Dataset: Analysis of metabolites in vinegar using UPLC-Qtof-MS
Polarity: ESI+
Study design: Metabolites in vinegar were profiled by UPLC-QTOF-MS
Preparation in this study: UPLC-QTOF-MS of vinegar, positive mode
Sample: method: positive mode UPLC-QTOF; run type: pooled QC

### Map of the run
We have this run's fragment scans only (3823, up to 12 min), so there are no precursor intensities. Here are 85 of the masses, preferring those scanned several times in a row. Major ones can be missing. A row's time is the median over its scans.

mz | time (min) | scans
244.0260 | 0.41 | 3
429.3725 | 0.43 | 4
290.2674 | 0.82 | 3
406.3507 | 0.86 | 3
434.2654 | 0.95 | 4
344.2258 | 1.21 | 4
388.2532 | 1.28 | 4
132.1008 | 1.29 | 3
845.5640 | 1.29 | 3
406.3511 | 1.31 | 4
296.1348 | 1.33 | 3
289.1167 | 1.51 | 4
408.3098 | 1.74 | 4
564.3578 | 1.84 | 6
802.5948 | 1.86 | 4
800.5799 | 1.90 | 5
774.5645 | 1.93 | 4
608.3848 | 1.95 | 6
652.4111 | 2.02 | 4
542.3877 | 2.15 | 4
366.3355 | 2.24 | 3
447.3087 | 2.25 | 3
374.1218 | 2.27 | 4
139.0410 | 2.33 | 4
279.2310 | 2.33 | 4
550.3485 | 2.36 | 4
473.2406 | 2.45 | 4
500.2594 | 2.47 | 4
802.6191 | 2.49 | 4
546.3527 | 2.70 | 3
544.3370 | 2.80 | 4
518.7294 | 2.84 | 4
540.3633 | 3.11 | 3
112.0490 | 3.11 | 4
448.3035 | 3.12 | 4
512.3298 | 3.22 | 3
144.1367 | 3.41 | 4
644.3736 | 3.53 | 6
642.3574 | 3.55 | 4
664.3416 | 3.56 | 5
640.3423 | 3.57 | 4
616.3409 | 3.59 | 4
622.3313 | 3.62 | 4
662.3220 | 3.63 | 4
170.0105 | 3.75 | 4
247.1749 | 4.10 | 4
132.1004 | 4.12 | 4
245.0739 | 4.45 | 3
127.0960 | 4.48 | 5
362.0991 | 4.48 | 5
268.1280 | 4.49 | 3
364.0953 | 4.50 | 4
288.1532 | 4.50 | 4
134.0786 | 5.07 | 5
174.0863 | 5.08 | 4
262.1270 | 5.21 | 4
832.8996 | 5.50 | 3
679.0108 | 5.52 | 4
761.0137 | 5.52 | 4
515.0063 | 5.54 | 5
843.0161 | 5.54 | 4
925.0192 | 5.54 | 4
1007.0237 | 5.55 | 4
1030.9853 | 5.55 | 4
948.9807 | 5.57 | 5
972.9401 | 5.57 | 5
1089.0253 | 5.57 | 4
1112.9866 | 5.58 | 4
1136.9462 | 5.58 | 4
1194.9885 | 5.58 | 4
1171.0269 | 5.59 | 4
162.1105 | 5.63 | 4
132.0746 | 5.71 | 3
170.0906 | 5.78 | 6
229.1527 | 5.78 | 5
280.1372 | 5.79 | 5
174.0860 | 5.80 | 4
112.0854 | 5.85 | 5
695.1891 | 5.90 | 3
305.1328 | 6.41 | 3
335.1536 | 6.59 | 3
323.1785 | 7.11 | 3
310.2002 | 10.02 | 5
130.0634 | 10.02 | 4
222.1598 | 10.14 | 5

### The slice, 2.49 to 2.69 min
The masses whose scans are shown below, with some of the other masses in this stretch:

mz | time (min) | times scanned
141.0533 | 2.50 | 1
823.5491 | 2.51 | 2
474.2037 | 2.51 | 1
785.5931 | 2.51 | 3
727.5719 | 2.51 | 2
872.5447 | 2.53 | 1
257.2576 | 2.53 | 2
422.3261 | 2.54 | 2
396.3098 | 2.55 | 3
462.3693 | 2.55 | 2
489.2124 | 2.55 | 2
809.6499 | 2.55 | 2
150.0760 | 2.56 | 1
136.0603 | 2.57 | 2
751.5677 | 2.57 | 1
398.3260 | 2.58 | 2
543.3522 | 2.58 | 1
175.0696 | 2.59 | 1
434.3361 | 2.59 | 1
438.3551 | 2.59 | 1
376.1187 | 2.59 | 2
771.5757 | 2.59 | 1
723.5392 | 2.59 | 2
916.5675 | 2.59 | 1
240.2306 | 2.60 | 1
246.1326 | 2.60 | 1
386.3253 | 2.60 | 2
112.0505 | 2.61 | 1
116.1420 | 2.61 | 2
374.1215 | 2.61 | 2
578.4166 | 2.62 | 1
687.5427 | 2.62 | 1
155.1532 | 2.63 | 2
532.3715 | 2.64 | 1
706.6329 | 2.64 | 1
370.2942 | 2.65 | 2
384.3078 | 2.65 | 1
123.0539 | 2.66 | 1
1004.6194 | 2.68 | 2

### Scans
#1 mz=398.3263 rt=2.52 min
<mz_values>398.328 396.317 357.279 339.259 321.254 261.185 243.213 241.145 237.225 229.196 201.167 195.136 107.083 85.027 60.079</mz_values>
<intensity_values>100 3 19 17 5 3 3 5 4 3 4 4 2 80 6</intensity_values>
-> Best ion formula, uncertain: C23H44NO4+. This scan alone may not settle the call.
Peak assignments:
  60.079 C3H10N+
  85.027 C4H5O2+
  195.136 C12H19O2+
  241.145 C13H21O4+ (loss of C10H23N)
  398.328 C23H44NO4+ precursor

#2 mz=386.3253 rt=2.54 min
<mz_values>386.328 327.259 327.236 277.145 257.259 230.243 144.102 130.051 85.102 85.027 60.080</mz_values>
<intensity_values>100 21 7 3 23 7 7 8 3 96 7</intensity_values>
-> Ion formula C22H44NO4+; adduct and structure open. Class: Fatty Acyls. This scan alone may not settle the call.
Peak assignments:
  60.080 C3H10N+
  85.027 C4H5O2+
  130.051 C5H8NO3+
  144.102 C7H14NO2+
  386.328 C22H44NO4+ precursor

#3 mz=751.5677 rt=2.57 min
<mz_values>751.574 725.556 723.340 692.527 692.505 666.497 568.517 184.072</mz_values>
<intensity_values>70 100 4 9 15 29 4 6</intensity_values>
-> Best ion formula, uncertain: C41H81N2NaO6P+.

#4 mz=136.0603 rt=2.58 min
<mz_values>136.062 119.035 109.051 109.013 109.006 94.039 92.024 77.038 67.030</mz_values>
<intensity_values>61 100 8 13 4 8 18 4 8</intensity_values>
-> C5H5N5, seen as [M+H]+. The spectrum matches Adenine, Nc1ncnc2[nH]cnc12 (MSI level 2). (Imidazopyrimidines).
Peak assignments:
  67.030 C3H3N2+ (loss of C2H3N3)
  92.024 C4H2N3+ (loss of CH4N2)
  94.039 C4H4N3+ (loss of CH2N2)
  109.051 C4H5N4+ (loss of HCN)
  119.035 C5H3N4+ (loss of NH3)
  136.062 C5H6N5+ precursor

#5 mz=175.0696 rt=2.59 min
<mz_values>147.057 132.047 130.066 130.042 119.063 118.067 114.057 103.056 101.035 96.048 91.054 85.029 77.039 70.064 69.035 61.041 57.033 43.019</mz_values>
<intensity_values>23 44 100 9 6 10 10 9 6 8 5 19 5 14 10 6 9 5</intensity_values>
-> Fragments with one fitting formula: 70.064 C4H8N+, 57.033 C3H5O+. No formula scored well. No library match.

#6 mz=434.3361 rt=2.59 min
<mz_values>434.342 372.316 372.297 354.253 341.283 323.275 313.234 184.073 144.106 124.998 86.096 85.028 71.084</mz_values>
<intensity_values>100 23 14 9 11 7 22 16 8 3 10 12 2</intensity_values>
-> Best ion formula, uncertain: C23H49NO4P+.
Peak assignments:
  71.084 C5H11+
  86.096 C5H12N+
  124.998 C2H6O4P+

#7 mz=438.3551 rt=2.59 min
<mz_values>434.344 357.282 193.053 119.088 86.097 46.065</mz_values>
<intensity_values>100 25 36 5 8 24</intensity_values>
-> Fragments with one fitting formula: 86.097 C5H12N+, 46.065 C2H8N+. No formula scored well. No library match.

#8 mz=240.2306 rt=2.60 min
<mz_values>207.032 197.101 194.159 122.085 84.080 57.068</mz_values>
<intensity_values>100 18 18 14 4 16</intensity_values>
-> Best ion formula, uncertain: C15H30NO+. Another ion of the same compound would help confirm this. Some main peaks are unassigned, so the spectrum may be mixed.

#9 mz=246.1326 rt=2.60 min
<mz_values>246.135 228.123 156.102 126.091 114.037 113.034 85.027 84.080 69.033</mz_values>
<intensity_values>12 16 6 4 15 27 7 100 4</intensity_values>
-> Ion formula C11H20NO5+; adduct and structure open.
Peak assignments:
  84.080 C5H10N+ (loss of C6H10O5)
  85.027 C4H5O2+ (loss of C7H15NO3)
  126.091 C7H12NO+ (loss of C4H8O4)
  156.102 C8H14NO2+ (loss of C3H6O3)
  228.123 C11H18NO4+ (loss of H2O)
  246.135 C11H20NO5+ precursor

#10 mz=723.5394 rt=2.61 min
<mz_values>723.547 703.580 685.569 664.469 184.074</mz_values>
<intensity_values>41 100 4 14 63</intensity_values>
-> Ion formula C39H77N2NaO6P+; adduct and structure open. This scan alone may not settle the call.

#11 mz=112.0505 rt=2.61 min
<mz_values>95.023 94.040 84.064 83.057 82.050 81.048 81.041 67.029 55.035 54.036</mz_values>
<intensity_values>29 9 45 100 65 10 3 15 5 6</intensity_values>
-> C4H6N3O+; most likely C4H5N3O as [M+H]+. No structure assigned. Some main peaks are unassigned, so the spectrum may be mixed.

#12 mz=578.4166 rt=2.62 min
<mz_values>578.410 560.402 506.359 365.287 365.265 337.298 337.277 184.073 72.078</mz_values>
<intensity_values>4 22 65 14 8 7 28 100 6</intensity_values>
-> Tentatively the lipid LPC 22:1 (C30H60NO7P, [M+H]+).
Peak assignments:
  72.078 C4H10N+
  506.359 C26H53NO6P+ (loss of C4H8O)
  560.402 C30H59NO6P+ (loss of H2O)
  578.410 C30H61NO7P+ precursor

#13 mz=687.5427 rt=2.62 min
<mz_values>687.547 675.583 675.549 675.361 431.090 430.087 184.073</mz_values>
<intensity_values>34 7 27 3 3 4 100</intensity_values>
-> Fragments are those of a sphingomyelin. Mass fits SM 33:2;O2, C38H75N2O6P, as [M+H]+.

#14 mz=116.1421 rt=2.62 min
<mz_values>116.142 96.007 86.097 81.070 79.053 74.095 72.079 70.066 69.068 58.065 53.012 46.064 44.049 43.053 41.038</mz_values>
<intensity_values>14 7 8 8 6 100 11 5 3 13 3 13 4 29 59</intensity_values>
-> C7H18N+; most likely C7H17N as [M+H]+. No structure assigned. Class: Organonitrogen compounds.
Candidates for C7H17N [M+H]+, with the chance of each:
  0.22 N,N-diethylpropan-2-amine, CCN(CC)C(C)C
  0.11 CCCN(CC)CC
  0.67 none of these
Peak assignments:
  41.038 C3H5+
  43.053 C3H7+ (loss of C4H11N)
  46.064 C2H8N+ (loss of C5H10)
  58.065 C3H8N+ (loss of C4H10)
  72.079 C4H10N+ (loss of C3H8)
  74.095 C4H12N+ (loss of C3H6)
  86.097 C5H12N+ (loss of C2H6)
  116.142 C7H18N+ precursor

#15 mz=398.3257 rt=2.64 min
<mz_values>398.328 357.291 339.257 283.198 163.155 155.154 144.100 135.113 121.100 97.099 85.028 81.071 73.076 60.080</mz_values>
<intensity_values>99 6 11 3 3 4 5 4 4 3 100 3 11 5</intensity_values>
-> Best ion formula, uncertain: C23H44NO4+.
Peak assignments:
  60.080 C3H10N+
  85.028 C4H5O2+
  121.100 C9H13+
  144.100 C7H14NO2+
  398.328 C23H44NO4+ precursor

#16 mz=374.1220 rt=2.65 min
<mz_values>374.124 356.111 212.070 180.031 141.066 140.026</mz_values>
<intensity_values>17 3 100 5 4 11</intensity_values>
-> Neutral losses: C6H10O5 to 212.070. No formula scored well. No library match.

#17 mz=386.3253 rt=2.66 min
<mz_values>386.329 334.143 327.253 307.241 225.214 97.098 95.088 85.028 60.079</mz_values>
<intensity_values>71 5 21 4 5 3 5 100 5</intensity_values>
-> Neutral losses: C3H9N to 327.253. Tentative formulas, best first: C22H44NO4+, score 0.76. The first would be C22H43NO4 as [M+H]+. Assuming C22H44NO4+: peaks explained: 327.253 C19H35O4+, 85.028 C4H5O2+, 60.079 C3H10N+. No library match.

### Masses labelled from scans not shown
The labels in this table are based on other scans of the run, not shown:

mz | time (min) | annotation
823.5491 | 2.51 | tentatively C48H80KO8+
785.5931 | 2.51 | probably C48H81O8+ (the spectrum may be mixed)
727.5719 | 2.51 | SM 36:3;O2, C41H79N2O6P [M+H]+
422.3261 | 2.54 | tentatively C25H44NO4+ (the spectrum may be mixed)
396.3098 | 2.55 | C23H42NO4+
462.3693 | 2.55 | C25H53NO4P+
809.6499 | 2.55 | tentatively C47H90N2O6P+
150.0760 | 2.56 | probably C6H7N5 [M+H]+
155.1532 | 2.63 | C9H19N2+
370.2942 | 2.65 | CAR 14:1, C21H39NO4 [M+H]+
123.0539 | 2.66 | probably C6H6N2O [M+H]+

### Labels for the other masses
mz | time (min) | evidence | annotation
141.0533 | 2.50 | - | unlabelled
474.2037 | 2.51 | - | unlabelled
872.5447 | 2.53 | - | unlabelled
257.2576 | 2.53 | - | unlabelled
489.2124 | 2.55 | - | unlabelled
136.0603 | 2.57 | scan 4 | putatively Adenine, C5H5N5 [M+H]+
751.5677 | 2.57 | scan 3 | tentatively C41H81N2NaO6P+
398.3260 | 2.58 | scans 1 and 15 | tentatively C23H44NO4+
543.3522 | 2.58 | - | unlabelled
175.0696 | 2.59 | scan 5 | unlabelled
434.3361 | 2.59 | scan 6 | tentatively C23H49NO4P+
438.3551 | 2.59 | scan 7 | unlabelled
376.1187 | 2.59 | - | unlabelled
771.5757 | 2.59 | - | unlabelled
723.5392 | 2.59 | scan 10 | probably C39H77N2NaO6P+
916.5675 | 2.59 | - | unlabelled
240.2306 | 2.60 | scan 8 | tentatively C15H30NO+ (the spectrum may be mixed)
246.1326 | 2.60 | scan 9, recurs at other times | C11H20NO5+ (perhaps background, or a peak's tail)
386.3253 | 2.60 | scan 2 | probably C22H44NO4+
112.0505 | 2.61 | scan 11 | probably C4H5N3O [M+H]+ (the spectrum may be mixed)
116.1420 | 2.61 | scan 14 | probably C7H17N [M+H]+
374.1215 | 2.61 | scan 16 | unlabelled
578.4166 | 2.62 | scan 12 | tentatively LPC 22:1, C30H60NO7P [M+H]+
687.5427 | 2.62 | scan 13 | SM 33:2;O2, C38H75N2O6P [M+H]+
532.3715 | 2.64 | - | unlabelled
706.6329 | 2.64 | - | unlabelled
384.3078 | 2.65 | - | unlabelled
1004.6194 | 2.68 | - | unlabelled